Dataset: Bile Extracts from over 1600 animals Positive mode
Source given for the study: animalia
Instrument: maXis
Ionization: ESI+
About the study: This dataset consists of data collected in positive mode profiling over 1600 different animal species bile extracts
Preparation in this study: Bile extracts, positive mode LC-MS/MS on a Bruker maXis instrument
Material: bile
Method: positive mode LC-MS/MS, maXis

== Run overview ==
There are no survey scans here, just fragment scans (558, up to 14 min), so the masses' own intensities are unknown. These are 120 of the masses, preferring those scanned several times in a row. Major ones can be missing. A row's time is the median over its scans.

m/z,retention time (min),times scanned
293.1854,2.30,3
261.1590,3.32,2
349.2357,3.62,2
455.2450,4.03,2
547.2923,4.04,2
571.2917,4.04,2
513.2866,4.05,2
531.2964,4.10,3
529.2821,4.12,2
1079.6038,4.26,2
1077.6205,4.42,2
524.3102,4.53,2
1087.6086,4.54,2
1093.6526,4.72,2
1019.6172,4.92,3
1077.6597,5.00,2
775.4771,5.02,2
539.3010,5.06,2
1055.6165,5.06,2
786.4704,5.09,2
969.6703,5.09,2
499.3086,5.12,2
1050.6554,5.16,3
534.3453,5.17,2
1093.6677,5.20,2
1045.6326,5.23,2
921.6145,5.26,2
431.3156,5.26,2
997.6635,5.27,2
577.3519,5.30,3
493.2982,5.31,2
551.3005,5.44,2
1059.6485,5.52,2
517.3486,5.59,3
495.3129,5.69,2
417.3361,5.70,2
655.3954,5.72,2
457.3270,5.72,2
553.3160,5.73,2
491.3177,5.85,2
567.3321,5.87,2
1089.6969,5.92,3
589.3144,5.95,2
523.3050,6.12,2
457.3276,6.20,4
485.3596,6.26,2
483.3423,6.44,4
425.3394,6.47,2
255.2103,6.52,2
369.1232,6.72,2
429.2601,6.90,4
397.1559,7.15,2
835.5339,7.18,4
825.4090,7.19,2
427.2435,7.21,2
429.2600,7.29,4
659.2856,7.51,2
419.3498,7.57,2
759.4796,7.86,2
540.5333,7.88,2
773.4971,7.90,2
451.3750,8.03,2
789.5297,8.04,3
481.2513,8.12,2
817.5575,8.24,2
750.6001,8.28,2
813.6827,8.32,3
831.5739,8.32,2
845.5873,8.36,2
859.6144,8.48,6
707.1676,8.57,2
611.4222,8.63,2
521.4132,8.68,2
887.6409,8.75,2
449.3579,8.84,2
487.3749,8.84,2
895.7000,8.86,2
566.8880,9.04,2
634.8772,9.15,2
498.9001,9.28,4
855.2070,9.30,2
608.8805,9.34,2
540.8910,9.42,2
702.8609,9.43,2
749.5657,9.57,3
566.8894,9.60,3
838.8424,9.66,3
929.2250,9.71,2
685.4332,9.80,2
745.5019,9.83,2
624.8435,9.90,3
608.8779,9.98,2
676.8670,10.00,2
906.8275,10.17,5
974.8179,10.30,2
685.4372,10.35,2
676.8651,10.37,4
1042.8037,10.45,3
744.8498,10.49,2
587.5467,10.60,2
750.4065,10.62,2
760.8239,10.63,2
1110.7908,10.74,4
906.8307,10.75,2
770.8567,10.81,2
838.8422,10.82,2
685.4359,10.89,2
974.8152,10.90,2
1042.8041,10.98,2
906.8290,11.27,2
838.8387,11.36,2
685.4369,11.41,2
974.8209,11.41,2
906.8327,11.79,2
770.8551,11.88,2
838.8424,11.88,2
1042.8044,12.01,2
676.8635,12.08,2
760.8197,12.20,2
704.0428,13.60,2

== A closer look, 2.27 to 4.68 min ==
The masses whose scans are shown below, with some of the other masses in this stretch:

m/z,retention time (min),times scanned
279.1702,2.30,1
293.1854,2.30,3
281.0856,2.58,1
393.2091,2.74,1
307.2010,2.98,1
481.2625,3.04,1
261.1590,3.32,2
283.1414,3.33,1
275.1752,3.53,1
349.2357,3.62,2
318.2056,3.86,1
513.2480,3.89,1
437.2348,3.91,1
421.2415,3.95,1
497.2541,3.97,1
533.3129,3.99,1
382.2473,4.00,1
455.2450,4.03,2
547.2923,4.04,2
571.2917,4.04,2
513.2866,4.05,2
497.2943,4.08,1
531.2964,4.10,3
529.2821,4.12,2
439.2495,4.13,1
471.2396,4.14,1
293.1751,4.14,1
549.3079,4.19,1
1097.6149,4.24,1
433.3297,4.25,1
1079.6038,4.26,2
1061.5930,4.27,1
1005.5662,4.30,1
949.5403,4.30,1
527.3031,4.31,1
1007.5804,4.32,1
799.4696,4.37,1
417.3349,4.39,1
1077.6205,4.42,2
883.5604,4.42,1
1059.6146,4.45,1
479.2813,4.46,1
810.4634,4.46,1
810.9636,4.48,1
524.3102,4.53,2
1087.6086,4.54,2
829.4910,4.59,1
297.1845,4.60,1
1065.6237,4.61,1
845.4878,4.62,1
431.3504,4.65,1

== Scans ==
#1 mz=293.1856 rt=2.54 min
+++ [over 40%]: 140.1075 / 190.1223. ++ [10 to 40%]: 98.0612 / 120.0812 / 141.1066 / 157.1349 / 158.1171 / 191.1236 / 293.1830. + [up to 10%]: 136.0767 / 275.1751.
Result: Likely formula C16H24N2O3 ([M+H]+, ion C16H25N2O3+).
Peak formulas, by exact mass: 293.1830 C16H25N2O3+ precursor | 275.1751 C16H23N2O2+ (H2O lost) | 190.1223 C12H16NO+ (C4H9NO2 lost) | 158.1171 C8H16NO2+ (C8H9NO lost) | 140.1075 C8H14NO+ (C8H11NO2 lost) | 136.0767 C8H10NO+ (C8H15NO2 lost) | 120.0812 C8H10N+ (C8H15NO3 lost) | 98.0612 C5H8NO+ (C11H17NO2 lost)

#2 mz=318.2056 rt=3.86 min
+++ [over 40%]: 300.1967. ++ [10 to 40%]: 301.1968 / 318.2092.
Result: Mass differences fit H2O to 300.1967. Tentative formulas, best first: C19H28NO3+, score 0.93. The first would be C19H27NO3 as [M+H]+.

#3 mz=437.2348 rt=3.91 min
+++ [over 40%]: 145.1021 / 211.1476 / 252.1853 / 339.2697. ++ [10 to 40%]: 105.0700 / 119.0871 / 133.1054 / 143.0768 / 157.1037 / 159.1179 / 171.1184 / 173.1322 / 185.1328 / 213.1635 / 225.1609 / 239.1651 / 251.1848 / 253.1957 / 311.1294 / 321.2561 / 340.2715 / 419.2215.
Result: Composition C24H37O5S+; not identified further. This ion alone may not settle the call.
Peak formulas, by exact mass: 419.2215 C24H35O4S+ (H2O lost) | 339.2697 C24H35O+ (H2O4S lost) | 311.1294 C16H23O4S+ (C8H14O lost) | 239.1651 C14H23O3+ (C10H14O2S lost) | 213.1635 C16H21+ | 211.1476 C16H19+ | 185.1328 C14H17+ | 173.1322 C13H17+ | 171.1184 C10H19S+ | 159.1179 C12H15+ | 157.1037 C9H17S+ | 145.1021 C11H13+ | 133.1054 C7H17S+ | 119.0871 C6H15S+ | 105.0700 C8H9+

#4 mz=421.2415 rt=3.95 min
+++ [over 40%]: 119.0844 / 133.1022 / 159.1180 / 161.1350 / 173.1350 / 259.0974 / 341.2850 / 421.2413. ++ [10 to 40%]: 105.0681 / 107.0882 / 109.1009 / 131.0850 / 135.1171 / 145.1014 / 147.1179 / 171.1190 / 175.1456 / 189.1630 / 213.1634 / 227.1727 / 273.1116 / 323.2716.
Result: Mass differences fit SO3 to 341.2850. Low-mass fragments fit 145.1014 C11H13+, 135.1171 C10H15+.

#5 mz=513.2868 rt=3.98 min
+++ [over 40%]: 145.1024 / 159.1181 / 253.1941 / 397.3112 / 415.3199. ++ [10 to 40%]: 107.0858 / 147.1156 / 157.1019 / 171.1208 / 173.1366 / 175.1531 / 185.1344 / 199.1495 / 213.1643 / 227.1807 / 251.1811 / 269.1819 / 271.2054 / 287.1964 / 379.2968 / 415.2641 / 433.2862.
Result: Ion formula probably C27H45O7S+.
Peak formulas, by exact mass: 415.3199 C27H43O3+ (H2O4S lost) | 415.2641 C26H39O2S+ | 397.3112 C24H45O2S+ (C3O5 lost) | 271.2054 C19H27O+ | 253.1941 C19H25+ | 213.1643 C16H21+ | 185.1344 C11H21S+ | 173.1366 C10H21S+ | 171.1208 C10H19S+ | 159.1181 C12H15+ | 157.1019 C12H13+ | 147.1156 C11H15+ | 145.1024 C11H13+ | 107.0858 C8H11+

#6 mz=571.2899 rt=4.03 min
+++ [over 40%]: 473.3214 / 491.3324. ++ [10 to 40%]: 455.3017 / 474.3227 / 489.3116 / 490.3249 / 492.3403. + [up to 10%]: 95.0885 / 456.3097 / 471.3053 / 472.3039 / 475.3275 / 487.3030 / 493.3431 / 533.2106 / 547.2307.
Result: Likely formula C27H48O9S ([M+Na]+, ion C27H48NaO9S+). Class: Steroids and steroid derivatives.
Peak formulas, by exact mass: 491.3324 C27H48NaO6+ (SO3 lost) | 473.3214 C27H46NaO5+ (H2O4S lost)

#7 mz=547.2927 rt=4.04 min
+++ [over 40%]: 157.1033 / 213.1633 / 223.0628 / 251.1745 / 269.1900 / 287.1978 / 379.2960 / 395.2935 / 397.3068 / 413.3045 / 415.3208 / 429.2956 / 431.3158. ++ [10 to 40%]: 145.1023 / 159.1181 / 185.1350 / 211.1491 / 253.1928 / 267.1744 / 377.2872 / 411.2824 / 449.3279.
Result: Composition C27H47O9S+; not identified further. Class: Steroids and steroid derivatives.
Peak formulas, by exact mass: 449.3279 C27H45O5+ (H2O4S lost) | 431.3158 C24H47O4S+ (C3O5 lost) | 415.3208 C24H47O3S+ (C3O6 lost) | 413.3045 C24H45O3S+ (C3H2O6 lost) | 395.2935 C24H43O2S+ (C3H4O7 lost) | 287.1978 C19H27O2+ | 269.1900 C19H25O+ | 267.1744 C19H23O+ | 253.1928 C19H25+ | 223.0628 C8H15O5S+ | 213.1633 C16H21+ | 185.1350 C11H21S+ | 159.1181 C12H15+ | 157.1033 C9H17S+ | 145.1023 C11H13+

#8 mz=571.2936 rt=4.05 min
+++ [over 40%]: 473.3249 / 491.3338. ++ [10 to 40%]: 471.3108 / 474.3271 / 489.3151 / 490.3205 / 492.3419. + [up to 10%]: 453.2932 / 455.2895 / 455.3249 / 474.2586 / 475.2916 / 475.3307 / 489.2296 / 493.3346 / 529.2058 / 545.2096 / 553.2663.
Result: Likely formula C27H48O9S ([M+Na]+, ion C27H48NaO9S+). Class: Steroids and steroid derivatives. A better scan would help confirm this.
Peak formulas, by exact mass: 491.3338 C27H48NaO6+ (SO3 lost) | 489.3151 C27H46NaO6+ (H2O3S lost) | 473.3249 C27H46NaO5+ (H2O4S lost)

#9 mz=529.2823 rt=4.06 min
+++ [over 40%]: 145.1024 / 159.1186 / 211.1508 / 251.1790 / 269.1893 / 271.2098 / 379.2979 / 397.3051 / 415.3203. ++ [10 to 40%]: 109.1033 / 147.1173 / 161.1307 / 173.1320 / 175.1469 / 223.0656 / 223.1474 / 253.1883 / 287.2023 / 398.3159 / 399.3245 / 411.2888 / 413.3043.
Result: Composition C27H45O8S+; not identified further. This ion alone may not settle the call.
Peak formulas, by exact mass: 413.3043 C24H45O3S+ (C3O5 lost) | 411.2888 C24H43O3S+ (C3H2O5 lost) | 271.2098 C16H31OS+ | 269.1893 C19H25O+ | 251.1790 C19H23+ | 223.1474 C17H19+ | 211.1508 C13H23S+ | 175.1469 C13H19+ | 173.1320 C13H17+ | 161.1307 C12H17+ | 159.1186 C9H19S+ | 147.1173 C11H15+ | 145.1024 C11H13+

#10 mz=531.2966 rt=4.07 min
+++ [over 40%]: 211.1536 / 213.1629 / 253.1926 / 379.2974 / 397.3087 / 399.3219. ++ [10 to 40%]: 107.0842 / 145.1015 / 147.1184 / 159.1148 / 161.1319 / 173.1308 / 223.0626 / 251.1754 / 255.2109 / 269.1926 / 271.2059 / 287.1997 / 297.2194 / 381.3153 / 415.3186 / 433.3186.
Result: Composition C27H47O8S+; not identified further. Class: Steroids and steroid derivatives.
Peak formulas, by exact mass: 433.3186 C23H45O7+ (C4H2OS lost) | 381.3153 C24H45OS+ (C3H2O7 lost) | 287.1997 C19H27O2+ | 269.1926 C16H29OS+ | 255.2109 C19H27+ | 253.1926 C19H25+ | 223.0626 C8H15O5S+ | 213.1629 C16H21+ | 173.1308 C13H17+ | 161.1319 C12H17+ | 147.1184 C8H19S+ | 145.1015 C11H13+ | 107.0842 C8H11+

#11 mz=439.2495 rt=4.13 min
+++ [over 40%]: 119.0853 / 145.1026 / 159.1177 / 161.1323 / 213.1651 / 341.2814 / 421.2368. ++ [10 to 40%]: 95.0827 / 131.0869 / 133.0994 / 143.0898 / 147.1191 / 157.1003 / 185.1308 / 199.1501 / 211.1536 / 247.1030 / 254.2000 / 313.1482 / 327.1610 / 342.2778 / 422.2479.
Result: Likely formula C24H42O7S ([M+H-2H2O]+, ion C24H39O5S+). Class: Steroids and steroid derivatives.
Ranked candidates for C24H42O7S [M+H-2H2O]+: Petromyzonol sulfate, CC(CCCOS(=O)(=O)O)C1CCC2C3C(O)CC4CC(O)CCC4(C)C3CC(O)C12C (0.47) | CC(CCCO)C1CCC2C3C(O)CC4CC(OS(=O)(=O)O)CCC4(C)C3CC(O)C12C (in silico) (0.03) | not listed (0.50)
Peak formulas, by exact mass: 421.2368 C24H37O4S+ (H2O lost) | 341.2814 C24H37O+ (H2O4S lost) | 327.1610 C17H27O4S+ (C7H12O lost) | 313.1482 C16H25O4S+ (C8H14O lost) | 199.1501 C12H23S+ | 185.1308 C14H17+ | 161.1323 C12H17+ | 159.1177 C12H15+ | 157.1003 C12H13+ | 147.1191 C8H19S+ | 143.0898 C8H15S+ | 119.0853 C9H11+

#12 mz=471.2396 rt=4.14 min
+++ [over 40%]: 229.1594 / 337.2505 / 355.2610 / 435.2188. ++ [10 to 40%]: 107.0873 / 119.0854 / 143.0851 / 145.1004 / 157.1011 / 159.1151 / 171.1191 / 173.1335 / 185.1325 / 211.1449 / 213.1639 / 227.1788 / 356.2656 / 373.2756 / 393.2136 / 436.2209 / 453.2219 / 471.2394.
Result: Ion formula probably C24H39O7S+.
Peak formulas, by exact mass: 471.2394 C24H39O7S+ precursor | 435.2188 C24H35O5S+ (2 H2O lost) | 373.2756 C24H37O3+ (H2O4S lost) | 227.1788 C17H23+ | 213.1639 C16H21+ | 185.1325 C14H17+ | 173.1335 C13H17+ | 171.1191 C10H19S+ | 159.1151 C12H15+ | 157.1011 C12H13+ | 145.1004 C11H13+ | 143.0851 C11H11+ | 119.0854 C9H11+

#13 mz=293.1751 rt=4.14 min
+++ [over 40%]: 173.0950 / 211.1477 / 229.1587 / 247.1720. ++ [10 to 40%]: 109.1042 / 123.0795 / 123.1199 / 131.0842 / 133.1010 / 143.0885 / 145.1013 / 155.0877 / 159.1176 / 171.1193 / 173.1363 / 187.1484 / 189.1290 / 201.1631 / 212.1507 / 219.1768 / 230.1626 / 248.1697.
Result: Likely formula C17H24O4 ([M+H]+, ion C17H25O4+).
Peak formulas, by exact mass: 229.1587 C16H21O+ (CH2O2 + H2O lost) | 211.1477 C16H19+ | 201.1631 C15H21+ (C2H4O4 lost) | 187.1484 C14H19+ (C3H6O4 lost) | 173.0950 C12H13O+ (C5H12O3 lost) | 159.1176 C12H15+ (C5H10O4 lost) | 145.1013 C11H13+ (C6H12O4 lost) | 133.1010 C10H13+ (C7H12O4 lost) | 131.0842 C10H11+ (C7H14O4 lost) | 123.0795 C8H11O+ (C9H14O3 lost)

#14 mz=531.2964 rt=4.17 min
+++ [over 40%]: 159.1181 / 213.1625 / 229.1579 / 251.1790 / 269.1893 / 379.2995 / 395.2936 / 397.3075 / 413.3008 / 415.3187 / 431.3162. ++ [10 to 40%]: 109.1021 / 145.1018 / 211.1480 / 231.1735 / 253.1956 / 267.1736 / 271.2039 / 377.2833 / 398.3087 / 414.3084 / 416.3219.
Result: Ion formula probably C27H47O8S+. Class: Steroids and steroid derivatives.
Peak formulas, by exact mass: 395.2936 C24H43O2S+ (C3H4O6 lost) | 379.2995 C24H43OS+ (C3H4O7 lost) | 377.2833 C24H41OS+ (C3H6O7 lost) | 271.2039 C19H27O+ | 269.1893 C19H25O+ | 267.1736 C19H23O+ | 251.1790 C19H23+ | 231.1735 C16H23O+ | 229.1579 C16H21O+ | 213.1625 C16H21+ | 211.1480 C16H19+ | 159.1181 C12H15+ | 145.1018 C11H13+ | 109.1021 C8H13+

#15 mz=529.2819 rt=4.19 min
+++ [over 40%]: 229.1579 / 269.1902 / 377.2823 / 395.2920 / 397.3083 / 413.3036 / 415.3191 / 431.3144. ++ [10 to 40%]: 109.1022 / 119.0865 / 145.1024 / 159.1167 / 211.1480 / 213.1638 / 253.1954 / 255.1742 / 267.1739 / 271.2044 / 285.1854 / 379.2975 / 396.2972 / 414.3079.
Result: Ion formula probably C27H45O8S+. Class: Steroids and steroid derivatives.
Peak formulas, by exact mass: 431.3144 C27H43O4+ (H2O4S lost) | 413.3036 C24H45O3S+ (C3O5 lost) | 271.2044 C19H27O+ | 269.1902 C19H25O+ | 267.1739 C19H23O+ | 255.1742 C18H23O+ | 253.1954 C19H25+ | 229.1579 C16H21O+ | 213.1638 C16H21+ | 211.1480 C16H19+ | 159.1167 C12H15+ | 145.1024 C11H13+ | 119.0865 C9H11+ | 109.1022 C8H13+

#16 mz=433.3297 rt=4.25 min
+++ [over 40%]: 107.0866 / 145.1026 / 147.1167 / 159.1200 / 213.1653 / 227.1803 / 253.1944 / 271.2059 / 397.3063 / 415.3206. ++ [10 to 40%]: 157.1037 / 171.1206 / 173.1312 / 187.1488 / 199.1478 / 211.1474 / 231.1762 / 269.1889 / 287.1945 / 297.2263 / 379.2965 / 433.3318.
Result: Composition C27H45O4+; not identified further.
Peak formulas, by exact mass: 433.3318 C27H45O4+ precursor | 415.3206 C27H43O3+ (H2O lost) | 397.3063 C27H41O2+ (2 H2O lost) | 379.2965 C27H39O+ (3 H2O lost) | 271.2059 C19H27O+ (C8H18O3 lost) | 231.1762 C16H23O+ | 227.1803 C17H23+ | 213.1653 C16H21+ | 211.1474 C16H19+ | 199.1478 C15H19+ | 187.1488 C14H19+ | 173.1312 C13H17+ | 147.1167 C11H15+ | 107.0866 C8H11+

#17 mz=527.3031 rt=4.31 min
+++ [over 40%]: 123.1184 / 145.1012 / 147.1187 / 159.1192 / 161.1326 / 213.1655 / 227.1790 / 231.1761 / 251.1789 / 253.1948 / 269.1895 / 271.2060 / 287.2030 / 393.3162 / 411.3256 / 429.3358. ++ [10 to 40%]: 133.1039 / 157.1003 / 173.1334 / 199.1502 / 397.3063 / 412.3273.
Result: Composition C28H47O7S+; not identified further.
Peak formulas, by exact mass: 429.3358 C28H45O3+ (H2O4S lost) | 411.3256 C25H47O2S+ (C3O5 lost) | 397.3063 C27H41O2+ | 393.3162 C25H45OS+ (C3H2O6 lost) | 287.2030 C16H31O2S+ | 269.1895 C19H25O+ | 253.1948 C19H25+ | 251.1789 C19H23+ | 227.1790 C17H23+ | 199.1502 C12H23S+ | 173.1334 C13H17+ | 161.1326 C12H17+ | 159.1192 C9H19S+ | 157.1003 C12H13+ | 147.1187 C8H19S+ | 145.1012 C11H13+ | 133.1039 C7H17S+

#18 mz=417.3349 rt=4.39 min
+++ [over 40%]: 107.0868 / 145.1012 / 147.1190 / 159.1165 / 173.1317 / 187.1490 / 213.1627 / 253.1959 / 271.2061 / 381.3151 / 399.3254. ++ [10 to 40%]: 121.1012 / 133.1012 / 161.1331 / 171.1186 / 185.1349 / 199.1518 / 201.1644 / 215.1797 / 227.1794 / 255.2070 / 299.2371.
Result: Composition C27H45O3+; not identified further. Class: Steroids and steroid derivatives.
Peak formulas, by exact mass: 399.3254 C27H43O2+ (H2O lost) | 381.3151 C27H41O+ (2 H2O lost) | 299.2371 C21H31O+ (C6H14O2 lost) | 271.2061 C19H27O+ (C8H18O2 lost) | 227.1794 C17H23+ (C10H22O3 lost) | 215.1797 C16H23+ | 213.1627 C16H21+ | 201.1644 C15H21+ | 187.1490 C14H19+ | 173.1317 C13H17+ | 161.1331 C12H17+ | 159.1165 C12H15+ | 145.1012 C11H13+ | 133.1012 C10H13+ | 121.1012 C9H13+ | 107.0868 C8H11+

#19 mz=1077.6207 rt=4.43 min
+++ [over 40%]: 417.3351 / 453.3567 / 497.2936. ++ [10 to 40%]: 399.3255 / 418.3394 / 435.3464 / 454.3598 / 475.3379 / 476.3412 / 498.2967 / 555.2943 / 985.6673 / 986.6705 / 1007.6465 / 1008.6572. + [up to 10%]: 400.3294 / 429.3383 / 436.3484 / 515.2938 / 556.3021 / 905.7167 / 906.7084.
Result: Ion formula probably C54H97N2O15S2+. This ion alone may not settle the call.
Peak formulas, by exact mass: 1007.6465 C51H95N2O15S+ (C3H2S lost) | 986.6705 C53H96NO15+ (CHNS2 lost) | 906.7084 C53H96NO10+ (CHNO5S2 lost) | 905.7167 C53H97N2O9+ (CO6S2 lost)

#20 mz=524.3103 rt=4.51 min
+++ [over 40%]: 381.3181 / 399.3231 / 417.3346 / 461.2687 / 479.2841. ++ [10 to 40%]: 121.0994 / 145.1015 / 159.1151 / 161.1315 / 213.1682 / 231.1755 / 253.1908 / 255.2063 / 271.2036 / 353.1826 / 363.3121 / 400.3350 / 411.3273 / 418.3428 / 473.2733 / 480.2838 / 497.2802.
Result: Low-mass fragments fit 145.1015 C11H13+.

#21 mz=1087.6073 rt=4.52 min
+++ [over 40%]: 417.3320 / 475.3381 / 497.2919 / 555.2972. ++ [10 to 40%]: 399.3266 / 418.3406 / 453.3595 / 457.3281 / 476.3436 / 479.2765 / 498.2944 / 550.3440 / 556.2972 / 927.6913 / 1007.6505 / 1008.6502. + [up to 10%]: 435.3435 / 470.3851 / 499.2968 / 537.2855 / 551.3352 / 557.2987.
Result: Composition C54H96NaO16S2+; not identified further. Class: Steroids and steroid derivatives.
Peak formulas, by exact mass: 1007.6505 C54H96NaO13S+ (SO3 lost)

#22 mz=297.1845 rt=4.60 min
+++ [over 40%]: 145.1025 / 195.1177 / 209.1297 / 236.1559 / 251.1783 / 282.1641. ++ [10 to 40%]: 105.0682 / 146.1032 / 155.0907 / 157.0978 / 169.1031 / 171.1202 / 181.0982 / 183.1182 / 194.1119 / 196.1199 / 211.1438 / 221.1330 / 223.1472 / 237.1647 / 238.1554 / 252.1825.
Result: Mass differences fit CH2O2 to 251.1783, C2H4O2 to 237.1647.

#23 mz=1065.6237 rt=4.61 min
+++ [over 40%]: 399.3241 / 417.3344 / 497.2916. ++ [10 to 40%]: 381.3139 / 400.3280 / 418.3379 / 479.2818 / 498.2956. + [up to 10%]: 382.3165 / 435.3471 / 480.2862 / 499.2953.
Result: Composition C54H97O16S2+; not identified further. Class: Steroids and steroid derivatives.
Ranked candidates for C27H48O8S [2M+H]+: 5b-Cyprinol sulfate, CC(CCCC(CO)COS(=O)(=O)O)C1CCC2C3C(O)CC4CC(O)CCC4(C)C3CC(O)C12C (0.24) | CC(CCCC(CO)COS(=O)(=O)O)C1CCC2C3C(O)CC4CC(O)CCC4(C)C3C(O)CC12C (0.07) | CC(CCCC(C)(O)COS(=O)(=O)O)C1CCC2C3C(O)CC4CC(O)CCC4(C)C3CC(O)C12C (0.03) | not listed (0.66)
Peak formulas, by exact mass: 417.3344 C27H45O3+ | 399.3241 C27H43O2+ | 381.3139 C27H41O+

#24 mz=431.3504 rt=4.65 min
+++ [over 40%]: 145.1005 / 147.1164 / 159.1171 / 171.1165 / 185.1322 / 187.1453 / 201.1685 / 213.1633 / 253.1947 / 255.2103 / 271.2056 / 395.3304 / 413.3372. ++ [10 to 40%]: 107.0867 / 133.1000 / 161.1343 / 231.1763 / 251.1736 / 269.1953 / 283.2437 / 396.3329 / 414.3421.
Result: Level 3: related to the [M+H-2H2O]+ ion of 5beta-Bufol, CC(CCCC(C)(O)CO)C1CCC2C3C(O)CC4CC(O)CCC4(C)C3CC(O)C12C, with +CH2 (+14.0157 Da). That gives C28H47O3+. The formula is firmer than the structure.
Peak formulas, by exact mass: 413.3372 C28H45O2+ (H2O lost) | 395.3304 C28H43O+ (2 H2O lost) | 271.2056 C19H27O+ (C9H20O2 lost) | 255.2103 C19H27+ (C9H20O3 lost) | 213.1633 C16H21+ | 185.1322 C14H17+ | 171.1165 C13H15+ | 159.1171 C12H15+ | 147.1164 C11H15+ | 145.1005 C11H13+ | 133.1000 C10H13+ | 107.0867 C8H11+

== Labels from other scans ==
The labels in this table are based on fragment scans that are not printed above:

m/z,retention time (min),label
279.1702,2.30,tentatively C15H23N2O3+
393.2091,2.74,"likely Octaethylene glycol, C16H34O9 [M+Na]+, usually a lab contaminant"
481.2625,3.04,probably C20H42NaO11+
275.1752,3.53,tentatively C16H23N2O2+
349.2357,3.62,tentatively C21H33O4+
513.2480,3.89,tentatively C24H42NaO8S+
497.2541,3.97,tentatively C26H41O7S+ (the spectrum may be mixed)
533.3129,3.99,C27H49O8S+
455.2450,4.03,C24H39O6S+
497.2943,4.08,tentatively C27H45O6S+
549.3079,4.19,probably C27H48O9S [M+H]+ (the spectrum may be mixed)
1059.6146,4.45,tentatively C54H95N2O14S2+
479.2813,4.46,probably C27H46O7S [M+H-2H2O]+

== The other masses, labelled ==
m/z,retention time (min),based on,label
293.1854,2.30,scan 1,probably C16H24N2O3 [M+H]+
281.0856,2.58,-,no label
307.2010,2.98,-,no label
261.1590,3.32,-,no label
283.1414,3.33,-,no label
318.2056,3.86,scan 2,no label
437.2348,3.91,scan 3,probably C24H37O5S+
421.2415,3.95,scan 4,no label
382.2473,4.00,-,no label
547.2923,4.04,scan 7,C27H47O9S+
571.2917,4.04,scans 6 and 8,probably C27H48O9S [M+Na]+
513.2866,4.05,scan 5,tentatively C27H45O7S+
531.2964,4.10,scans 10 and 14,C27H47O8S+
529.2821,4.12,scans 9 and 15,probably C27H45O8S+
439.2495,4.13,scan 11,probably C24H42O7S [M+H-2H2O]+
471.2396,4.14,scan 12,tentatively C24H39O7S+
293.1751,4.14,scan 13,probably C17H24O4 [M+H]+
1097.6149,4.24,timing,probably [2M+H]+ of the molecule that gives 549.3079 (C27H48O9S)
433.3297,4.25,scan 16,C27H45O4+
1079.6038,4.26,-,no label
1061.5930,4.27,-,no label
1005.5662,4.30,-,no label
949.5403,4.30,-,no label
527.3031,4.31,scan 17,C28H47O7S+
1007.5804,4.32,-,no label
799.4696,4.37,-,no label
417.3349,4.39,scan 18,C27H45O3+
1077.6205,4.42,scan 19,tentatively C54H97N2O15S2+
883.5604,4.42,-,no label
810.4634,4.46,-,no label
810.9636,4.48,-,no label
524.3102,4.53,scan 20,no label
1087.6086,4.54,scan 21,C54H96NaO16S2+
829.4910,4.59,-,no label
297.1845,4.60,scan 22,no label
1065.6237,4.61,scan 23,C54H97O16S2+
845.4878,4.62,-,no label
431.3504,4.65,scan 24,C28H47O3+

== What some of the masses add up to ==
- At 4.19 min, 2 masses probably come from one molecule, C27H48O9S: 549.3079 [M+H]+ and 1097.6149 [2M+H]+.